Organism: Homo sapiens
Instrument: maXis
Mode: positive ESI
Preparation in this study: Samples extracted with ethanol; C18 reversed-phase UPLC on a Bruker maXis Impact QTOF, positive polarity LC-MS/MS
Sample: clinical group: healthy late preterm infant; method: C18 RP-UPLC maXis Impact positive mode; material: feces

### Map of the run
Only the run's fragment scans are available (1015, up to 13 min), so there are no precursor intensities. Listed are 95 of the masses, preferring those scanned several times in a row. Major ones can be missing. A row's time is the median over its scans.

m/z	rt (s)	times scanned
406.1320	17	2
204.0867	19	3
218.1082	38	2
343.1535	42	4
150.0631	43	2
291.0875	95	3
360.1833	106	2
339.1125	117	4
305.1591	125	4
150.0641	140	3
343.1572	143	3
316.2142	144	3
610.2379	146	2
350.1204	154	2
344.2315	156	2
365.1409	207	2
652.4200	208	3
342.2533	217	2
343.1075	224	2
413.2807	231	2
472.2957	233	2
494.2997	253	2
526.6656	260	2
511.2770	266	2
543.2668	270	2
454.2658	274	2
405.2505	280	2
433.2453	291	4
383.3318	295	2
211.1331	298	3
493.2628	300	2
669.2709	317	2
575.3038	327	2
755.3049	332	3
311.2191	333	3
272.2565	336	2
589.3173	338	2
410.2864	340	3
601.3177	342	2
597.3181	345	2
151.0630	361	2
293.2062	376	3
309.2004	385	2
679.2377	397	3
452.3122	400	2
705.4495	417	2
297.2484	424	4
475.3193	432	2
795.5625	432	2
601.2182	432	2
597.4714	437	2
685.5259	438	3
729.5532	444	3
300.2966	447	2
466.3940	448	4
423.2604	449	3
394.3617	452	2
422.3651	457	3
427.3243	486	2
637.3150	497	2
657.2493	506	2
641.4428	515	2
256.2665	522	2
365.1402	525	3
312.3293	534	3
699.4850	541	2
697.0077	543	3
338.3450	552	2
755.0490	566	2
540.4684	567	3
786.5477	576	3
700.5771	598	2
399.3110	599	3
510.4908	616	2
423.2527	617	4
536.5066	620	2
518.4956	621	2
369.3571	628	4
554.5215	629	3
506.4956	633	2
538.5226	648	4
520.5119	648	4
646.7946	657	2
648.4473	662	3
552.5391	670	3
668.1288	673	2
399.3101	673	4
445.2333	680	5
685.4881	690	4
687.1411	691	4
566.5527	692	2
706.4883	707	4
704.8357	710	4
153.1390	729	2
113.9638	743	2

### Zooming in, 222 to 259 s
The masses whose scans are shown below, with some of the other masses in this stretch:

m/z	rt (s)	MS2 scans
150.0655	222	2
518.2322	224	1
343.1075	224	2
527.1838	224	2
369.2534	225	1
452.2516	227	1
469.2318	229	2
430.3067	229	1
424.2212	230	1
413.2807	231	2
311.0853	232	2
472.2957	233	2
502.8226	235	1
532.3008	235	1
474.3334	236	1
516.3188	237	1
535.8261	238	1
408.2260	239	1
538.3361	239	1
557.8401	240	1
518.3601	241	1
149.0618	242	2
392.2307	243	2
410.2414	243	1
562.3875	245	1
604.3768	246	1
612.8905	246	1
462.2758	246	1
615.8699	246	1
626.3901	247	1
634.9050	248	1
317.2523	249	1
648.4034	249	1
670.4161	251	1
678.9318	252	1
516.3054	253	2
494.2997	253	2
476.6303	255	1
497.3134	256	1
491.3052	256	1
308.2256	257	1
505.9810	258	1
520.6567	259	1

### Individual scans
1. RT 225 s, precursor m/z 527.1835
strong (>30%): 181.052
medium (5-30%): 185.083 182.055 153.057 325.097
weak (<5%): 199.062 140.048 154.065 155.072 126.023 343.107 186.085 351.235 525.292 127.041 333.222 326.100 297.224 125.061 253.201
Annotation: Ion formula probably C24H31O13+. This scan alone may not settle the call. Estimated probability 0.72.
Annotated peaks:
  181.052 = C9H9O4+
  185.083 = C9H13O4+
  199.062 = C9H11O5+
  325.097 = C15H17O8+
Candidates for C24H30O13 [M+H]+, with the chance of each:
  15% COc1cc(C(=O)OCC2OC(Oc3cc(OC)c(OC)c(OC)c3)C(O)C(O)C2O)cc(OC)c1O
  85% other

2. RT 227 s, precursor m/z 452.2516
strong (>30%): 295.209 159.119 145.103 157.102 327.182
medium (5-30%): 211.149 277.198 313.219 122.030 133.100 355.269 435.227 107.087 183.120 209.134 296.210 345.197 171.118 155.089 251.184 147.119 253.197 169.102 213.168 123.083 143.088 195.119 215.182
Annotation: Likely formula C24H37NO5S ([M+H]+, ion C24H38NO5S+). Estimated probability 0.71.
Annotated peaks:
  107.087 = C8H11+
  133.100 = C10H13+
  145.103 = C11H13+
  147.119 = C11H15+
  155.089 = C9H15S+
  157.102 = C12H13+
  169.102 = C13H13+
  171.118 = C13H15+
  195.119 = C15H15+
  209.134 = C16H17+
  211.149 = C16H19+
  213.168 = C13H25S+
  327.182 = C21H27OS+
  355.269 = C24H35O2+ loss of H3NO3S
  435.227 = C24H35O5S+ loss of NH3

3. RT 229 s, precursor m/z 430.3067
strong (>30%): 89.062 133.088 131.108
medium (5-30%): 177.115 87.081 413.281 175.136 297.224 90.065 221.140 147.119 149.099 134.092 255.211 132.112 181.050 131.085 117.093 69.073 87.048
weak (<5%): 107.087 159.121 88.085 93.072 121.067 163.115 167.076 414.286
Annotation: Likely formula C19H40O9 ([M+NH4]+, ion C19H44NO9+). This scan alone may not settle the call. Estimated probability 0.80.
Annotated peaks:
  87.081 = C5H11O+
  89.062 = C4H9O2+
  93.072 = C7H9+
  107.087 = C8H11+
  117.093 = C6H13O2+
  121.067 = C8H9O+
  131.085 = C10H11+
  131.108 = C7H15O2+
  133.088 = C6H13O3+
  147.119 = C11H15+
  177.115 = C8H17O4+
  181.050 = C9H9O4+
  221.140 = C10H21O5+
  413.281 = C19H41O9+ loss of NH3
Candidates for C19H40O9 [M+NH4]+, with the chance of each:
  11% CC(CO)OCC(C)OCC(C)OCCOCCOCCOCCOCCO (in silico)
  5% CCCOCCOCCOCCOCCOCCOCCOCCOCCO
  3% CC(C)OCCOCCOCCOCCOCCOCCOCCOCCO
  81% other

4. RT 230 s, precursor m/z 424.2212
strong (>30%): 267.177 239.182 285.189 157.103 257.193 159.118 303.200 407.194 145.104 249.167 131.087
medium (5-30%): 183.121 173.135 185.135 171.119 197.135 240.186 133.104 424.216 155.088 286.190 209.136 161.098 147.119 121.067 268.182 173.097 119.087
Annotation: Ion formula probably C22H34NO5S+. This scan alone may not settle the call. Estimated probability 0.71.
Annotated peaks:
  119.087 = C9H11+
  131.087 = C10H11+
  147.119 = C11H15+
  155.088 = C12H11+
  157.103 = C12H13+
  159.118 = C12H15+
  161.098 = C11H13O+
  173.097 = C12H13O+
  183.121 = C11H19S+
  407.194 = C22H31O5S+ loss of NH3
  424.216 = C22H34NO5S+ (precursor)

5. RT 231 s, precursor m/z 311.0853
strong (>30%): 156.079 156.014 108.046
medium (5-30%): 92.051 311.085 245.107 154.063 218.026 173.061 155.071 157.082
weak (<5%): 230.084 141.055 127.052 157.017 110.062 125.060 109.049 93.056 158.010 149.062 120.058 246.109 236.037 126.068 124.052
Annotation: [M+H]+ of C12H14N4O4S; best candidate, uncertain: Sulfadimethoxine, COc1cc(NS(=O)(=O)c2ccc(N)cc2)nc(OC)n1. This scan alone may not settle the call. Estimated probability 0.61.
Annotated peaks:
  92.051 = C6H6N+
  108.046 = C6H6NO+
  155.071 = C8H11O3+
  156.014 = C6H6NO2S+
  245.107 = C12H13N4O2+ loss of H2O2S
  311.085 = C12H15N4O4S+ (precursor)
Candidates for C12H14N4O4S [M+H]+, with the chance of each:
  61% Sulfadimethoxine, COc1cc(NS(=O)(=O)c2ccc(N)cc2)nc(OC)n1
  7% sulphamoprine, COc1cc(OC)nc(NS(=O)(=O)c2ccc(N)cc2)n1
  4% Sulfadoxine, COc1ncnc(NS(=O)(=O)c2ccc(N)cc2)c1OC
  28% other

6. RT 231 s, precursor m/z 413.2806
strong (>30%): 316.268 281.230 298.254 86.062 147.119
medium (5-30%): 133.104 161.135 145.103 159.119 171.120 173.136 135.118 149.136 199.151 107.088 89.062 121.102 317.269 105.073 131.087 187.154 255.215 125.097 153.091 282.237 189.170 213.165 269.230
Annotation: Elutes with scan 3, and the two masses fit one molecule, C19H40O9, as [M+NH4]+ there and [M+H]+ here. That would make the ion C19H41O9+.

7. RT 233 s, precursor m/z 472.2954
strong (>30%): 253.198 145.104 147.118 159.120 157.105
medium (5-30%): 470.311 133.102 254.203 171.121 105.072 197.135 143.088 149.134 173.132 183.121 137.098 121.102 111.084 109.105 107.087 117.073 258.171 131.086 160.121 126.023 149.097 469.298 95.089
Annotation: Ion formula probably C24H42NO8+. This scan alone may not settle the call. Estimated probability 0.76.
Annotated peaks:
  105.072 = C8H9+
  107.087 = C8H11+
  121.102 = C9H13+
  131.086 = C10H11+
  133.102 = C10H13+
  137.098 = C9H13O+
  143.088 = C11H11+
  145.104 = C11H13+
  147.118 = C11H15+
  149.097 = C10H13O+
  149.134 = C11H17+
  173.132 = C13H17+
  197.135 = C15H17+
  253.198 = C19H25+
  258.171 = C13H24NO4+

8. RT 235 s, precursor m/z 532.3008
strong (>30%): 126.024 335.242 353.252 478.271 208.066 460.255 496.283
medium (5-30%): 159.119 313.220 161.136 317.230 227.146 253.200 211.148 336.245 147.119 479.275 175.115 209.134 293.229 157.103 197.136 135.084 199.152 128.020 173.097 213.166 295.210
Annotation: Ion formula probably C26H46NO8S+. Estimated probability 0.59.
Annotated peaks:
  126.024 = C2H8NO3S+
  128.020 = CH6NO6+
  135.084 = C6H15OS+
  147.119 = C11H15+
  157.103 = C12H13+
  159.119 = C12H15+
  161.136 = C9H21S+
  173.097 = C12H13O+
  175.115 = C9H19OS+
  199.152 = C12H23S+
  208.066 = C7H14NO4S+
  211.148 = C16H19+
  253.200 = C16H29S+
  293.229 = C19H33S+
  313.220 = C18H33O2S+
  460.255 = C26H38NO4S+

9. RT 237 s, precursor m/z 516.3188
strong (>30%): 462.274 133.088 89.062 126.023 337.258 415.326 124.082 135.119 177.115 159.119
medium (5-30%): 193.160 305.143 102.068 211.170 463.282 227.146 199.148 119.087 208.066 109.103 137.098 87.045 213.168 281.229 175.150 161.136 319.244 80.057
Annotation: Ion formula probably C26H46NO9+. This scan alone may not settle the call. Estimated probability 0.68.
Annotated peaks:
  87.045 = C4H7O2+
  89.062 = C4H9O2+
  109.103 = C8H13+
  119.087 = C9H11+
  133.088 = C6H13O3+
  135.119 = C10H15+
  137.098 = C9H13O+
  159.119 = C12H15+
  175.150 = C13H19+
  193.160 = C13H21O+
  199.148 = C15H19+
  211.170 = C13H23O2+
  227.146 = C16H19O+
  281.229 = C21H29+
  319.244 = C24H31+
  462.274 = C22H40NO9+ loss of C4H6

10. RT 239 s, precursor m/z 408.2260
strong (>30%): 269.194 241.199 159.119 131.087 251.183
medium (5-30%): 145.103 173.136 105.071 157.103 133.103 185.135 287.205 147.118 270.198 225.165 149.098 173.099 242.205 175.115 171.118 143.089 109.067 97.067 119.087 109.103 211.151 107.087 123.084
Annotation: Ion formula probably C22H34NO4S+. This scan alone may not settle the call. Estimated probability 0.70.
Annotated peaks:
  97.067 = C6H9O+
  105.071 = C8H9+
  107.087 = C8H11+
  109.103 = C8H13+
  119.087 = C9H11+
  131.087 = C10H11+
  133.103 = C10H13+
  143.089 = C8H15S+
  147.118 = C11H15+
  149.098 = C10H13O+
  157.103 = C12H13+
  159.119 = C12H15+
  171.118 = C13H15+
  173.099 = C9H17OS+
  173.136 = C10H21S+
  175.115 = C9H19OS+
  225.165 = C17H21+

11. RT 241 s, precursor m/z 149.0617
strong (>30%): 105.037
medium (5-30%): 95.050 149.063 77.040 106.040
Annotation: Ion formula probably C9H9O2+. This scan alone may not settle the call. Some main peaks are unassigned, so the spectrum may be mixed.

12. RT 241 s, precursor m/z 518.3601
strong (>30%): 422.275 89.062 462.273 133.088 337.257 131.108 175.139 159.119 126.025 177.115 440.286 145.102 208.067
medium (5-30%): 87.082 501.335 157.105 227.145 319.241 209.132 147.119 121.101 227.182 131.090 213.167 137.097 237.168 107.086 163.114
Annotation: Ion formula probably C23H52NO11+. Estimated probability 0.86. Class: Organooxygen compounds. This scan alone may not settle the call.
Annotated peaks:
  87.082 = C5H11O+
  89.062 = C4H9O2+
  107.086 = C8H11+
  121.101 = C9H13+
  131.108 = C7H15O2+
  133.088 = C6H13O3+
  137.097 = C9H13O+
  145.102 = C11H13+
  147.119 = C11H15+
  159.119 = C12H15+
  163.114 = C11H15O+
  209.132 = C16H17+
  213.167 = C16H21+
  227.145 = C16H19O+
  227.182 = C17H23+
  337.257 = C17H37O6+
  422.275 = C20H40NO8+
  440.286 = C20H42NO9+
  501.335 = C23H49O11+ loss of NH3

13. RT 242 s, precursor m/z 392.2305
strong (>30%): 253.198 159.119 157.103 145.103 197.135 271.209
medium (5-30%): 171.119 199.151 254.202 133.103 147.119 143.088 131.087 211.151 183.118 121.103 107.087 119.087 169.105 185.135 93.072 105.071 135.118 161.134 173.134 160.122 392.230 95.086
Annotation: Ion formula probably C22H34NO3S+. This ion alone may not settle the call. Estimated probability 0.66.
Annotated peaks:
  93.072 = C7H9+
  95.086 = C7H11+
  105.071 = C8H9+
  107.087 = C8H11+
  119.087 = C9H11+
  121.103 = C9H13+
  131.087 = C10H11+
  133.103 = C10H13+
  135.118 = C10H15+
  145.103 = C11H13+
  157.103 = C12H13+
  161.134 = C12H17+
  169.105 = C10H17S+
  173.134 = C13H17+
  183.118 = C14H15+
  392.230 = C22H34NO3S+ (precursor)

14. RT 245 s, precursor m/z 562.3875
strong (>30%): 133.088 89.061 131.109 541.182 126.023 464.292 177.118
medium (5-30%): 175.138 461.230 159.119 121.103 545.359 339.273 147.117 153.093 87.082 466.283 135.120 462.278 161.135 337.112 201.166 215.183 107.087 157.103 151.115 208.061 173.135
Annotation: Ion formula probably C25H56NO12+. This scan alone may not settle the call. Estimated probability 0.74.
Annotated peaks:
  87.082 = C5H11O+
  89.061 = C4H9O2+
  107.087 = C8H11+
  121.103 = C9H13+
  131.109 = C7H15O2+
  133.088 = C6H13O3+
  147.117 = C11H15+
  153.093 = C9H13O2+
  157.103 = C12H13+
  159.119 = C12H15+
  161.135 = C12H17+
  173.135 = C13H17+
  201.166 = C15H21+
  208.061 = C10H10NO4+
  215.183 = C16H23+
  464.292 = C22H42NO9+
  545.359 = C25H53O12+ loss of NH3

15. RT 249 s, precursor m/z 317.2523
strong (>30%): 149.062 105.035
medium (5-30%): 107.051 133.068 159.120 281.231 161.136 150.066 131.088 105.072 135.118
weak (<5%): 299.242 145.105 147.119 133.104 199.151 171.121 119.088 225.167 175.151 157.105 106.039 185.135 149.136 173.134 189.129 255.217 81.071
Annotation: Ion formula probably C21H33O2+. This scan alone may not settle the call. Estimated probability 0.78.
Annotated peaks:
  105.035 = C7H5O+
  105.072 = C8H9+
  107.051 = C7H7O+
  131.088 = C10H11+
  133.104 = C10H13+
  135.118 = C10H15+
  147.119 = C11H15+
  149.062 = C9H9O2+
  199.151 = C15H19+
  281.231 = C21H29+ loss of 2 H2O

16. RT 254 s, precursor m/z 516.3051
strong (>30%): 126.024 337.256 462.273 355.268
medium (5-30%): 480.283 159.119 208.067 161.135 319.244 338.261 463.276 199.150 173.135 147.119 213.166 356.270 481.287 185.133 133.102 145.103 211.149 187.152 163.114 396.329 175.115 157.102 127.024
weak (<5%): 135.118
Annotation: [M+H]+ of C26H45NO7S; best candidate, uncertain: taurohyocholic acid, CC(CCC(=O)NCCS(=O)(=O)O)C1CCC2C3C(O)C(O)C4CC(O)CCC4(C)C3CCC12C. This scan alone may not settle the call. Estimated probability 0.69.
Annotated peaks:
  126.024 = C2H8NO3S+
  133.102 = C10H13+
  135.118 = C10H15+
  145.103 = C11H13+
  147.119 = C11H15+
  157.102 = C12H13+
  161.135 = C12H17+
  185.133 = C14H17+
  187.152 = C11H23S+
  199.150 = C15H19+
  208.067 = C7H14NO4S+
  211.149 = C16H19+
  462.273 = C26H40NO4S+ loss of 3 H2O
  480.283 = C26H42NO5S+ loss of 2 H2O
Candidates for C26H45NO7S [M+H]+, with the chance of each:
  69% taurohyocholic acid, CC(CCC(=O)NCCS(=O)(=O)O)C1CCC2C3C(O)C(O)C4CC(O)CCC4(C)C3CCC12C
  31% other

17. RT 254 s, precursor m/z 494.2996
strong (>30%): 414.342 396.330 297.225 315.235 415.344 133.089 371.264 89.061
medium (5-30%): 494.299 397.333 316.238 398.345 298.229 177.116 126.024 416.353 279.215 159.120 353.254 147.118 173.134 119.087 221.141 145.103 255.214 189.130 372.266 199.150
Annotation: Likely formula C27H43NO5S ([M+H]+, ion C27H44NO5S+). This scan alone may not settle the call. Estimated probability 0.76.
Annotated peaks:
  119.087 = C9H11+
  126.024 = C2H8NO3S+
  145.103 = C11H13+
  147.118 = C11H15+
  173.134 = C13H17+
  353.254 = C21H37O2S+
  396.330 = C27H42NO+ loss of H2O4S
  398.345 = C27H44NO+ loss of O4S
  414.342 = C27H44NO2+ loss of SO3
  494.299 = C27H44NO5S+ (precursor)

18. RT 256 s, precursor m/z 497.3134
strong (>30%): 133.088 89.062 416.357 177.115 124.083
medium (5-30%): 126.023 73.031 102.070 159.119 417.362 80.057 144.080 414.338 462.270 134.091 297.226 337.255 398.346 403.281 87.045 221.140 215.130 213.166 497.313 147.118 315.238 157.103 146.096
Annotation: Ion formula probably C27H45O8+. This scan alone may not settle the call. Estimated probability 0.73.
Annotated peaks:
  87.045 = C4H7O2+
  147.118 = C11H15+
  157.103 = C12H13+
  159.119 = C12H15+
  213.166 = C16H21+
  215.130 = C11H19O4+
  337.255 = C24H33O+
  497.313 = C27H45O8+ (precursor)

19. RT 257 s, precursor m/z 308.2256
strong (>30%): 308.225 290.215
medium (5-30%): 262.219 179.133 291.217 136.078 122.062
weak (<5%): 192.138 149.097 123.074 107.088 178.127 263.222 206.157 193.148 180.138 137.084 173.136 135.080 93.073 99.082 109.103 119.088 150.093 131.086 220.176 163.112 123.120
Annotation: Likely formula C18H29NO3 ([M+H]+, ion C18H30NO3+). This scan alone may not settle the call. Estimated probability 0.78.
Annotated peaks:
  122.062 = C7H8NO+
  136.078 = C8H10NO+
  149.097 = C10H13O+
  192.138 = C12H18NO+
  262.219 = C17H28NO+ loss of CH2O2
  290.215 = C18H28NO2+ loss of H2O
  308.225 = C18H30NO3+ (precursor)

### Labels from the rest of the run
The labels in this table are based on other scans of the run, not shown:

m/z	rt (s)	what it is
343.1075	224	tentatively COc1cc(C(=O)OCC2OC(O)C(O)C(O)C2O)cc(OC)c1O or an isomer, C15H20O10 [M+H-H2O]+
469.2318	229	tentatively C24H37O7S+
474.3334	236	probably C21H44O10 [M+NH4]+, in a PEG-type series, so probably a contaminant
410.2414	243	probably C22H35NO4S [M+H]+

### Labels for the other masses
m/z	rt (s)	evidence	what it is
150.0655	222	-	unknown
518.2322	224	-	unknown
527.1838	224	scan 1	tentatively C24H31O13+
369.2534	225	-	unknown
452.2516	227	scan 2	probably C24H37NO5S [M+H]+
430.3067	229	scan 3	probably C19H40O9 [M+NH4]+, in a PEG-type series, so probably a contaminant
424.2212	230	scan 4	tentatively C22H34NO5S+
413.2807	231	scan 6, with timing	probably [M+H]+ of the molecule that gives 430.3067 (C19H40O9), in a PEG-type series, so probably a contaminant
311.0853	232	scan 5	tentatively Sulfadimethoxine, C12H14N4O4S [M+H]+, often an added standard
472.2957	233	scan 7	tentatively C24H42NO8+
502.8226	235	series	likely a PEG-type polymer or detergent, one of a series 44.026 Da apart in neutral mass
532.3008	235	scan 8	tentatively C26H46NO8S+
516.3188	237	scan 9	tentatively C26H46NO9+
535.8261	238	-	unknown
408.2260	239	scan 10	tentatively C22H34NO4S+
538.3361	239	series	likely a PEG-type polymer or detergent, one of a series 44.026 Da apart in neutral mass
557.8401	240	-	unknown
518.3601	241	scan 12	tentatively C23H52NO11+, in a PEG-type series, so probably a contaminant
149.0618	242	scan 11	tentatively C9H9O2+ (the spectrum may be mixed)
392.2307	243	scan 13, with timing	probably [M+H-H2O]+ of the molecule that gives 410.2414 (C22H35NO4S)
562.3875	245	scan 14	tentatively C25H56NO12+, in a PEG-type series, so probably a contaminant
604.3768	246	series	likely a PEG-type polymer or detergent, one of a series 44.026 Da apart in neutral mass
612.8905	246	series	likely a PEG-type polymer or detergent, one of a series 44.026 Da apart in neutral mass
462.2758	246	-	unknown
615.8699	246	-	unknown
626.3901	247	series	likely a PEG-type polymer or detergent, one of a series 44.026 Da apart in neutral mass
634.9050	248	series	likely a PEG-type polymer or detergent, one of a series 44.026 Da apart in neutral mass
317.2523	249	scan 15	tentatively C21H33O2+
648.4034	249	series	likely a PEG-type polymer or detergent, one of a series 44.026 Da apart in neutral mass
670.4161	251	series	likely a PEG-type polymer or detergent, one of a series 44.026 Da apart in neutral mass
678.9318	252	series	likely a PEG-type polymer or detergent, one of a series 44.026 Da apart in neutral mass
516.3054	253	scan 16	tentatively taurohyocholic acid, C26H45NO7S [M+H]+
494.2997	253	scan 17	probably C27H43NO5S [M+H]+
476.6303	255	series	likely a PEG-type polymer or detergent, one of a series 44.026 Da apart in neutral mass
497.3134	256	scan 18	tentatively C27H45O8+
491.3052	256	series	likely a PEG-type polymer or detergent, one of a series 44.026 Da apart in neutral mass
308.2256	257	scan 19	probably C18H29NO3 [M+H]+
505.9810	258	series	likely a PEG-type polymer or detergent, one of a series 44.026 Da apart in neutral mass
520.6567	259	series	likely a PEG-type polymer or detergent, one of a series 44.026 Da apart in neutral mass

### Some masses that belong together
- At 229 s, 2 masses probably come from one molecule, C19H40O9, in a PEG-type series, so probably a contaminant: 430.3067 [M+NH4]+ and 413.2807 [M+H]+.
- At 243 s, 2 masses probably come from one molecule, C22H35NO4S: 410.2414 [M+H]+ and 392.2307 [M+H-H2O]+.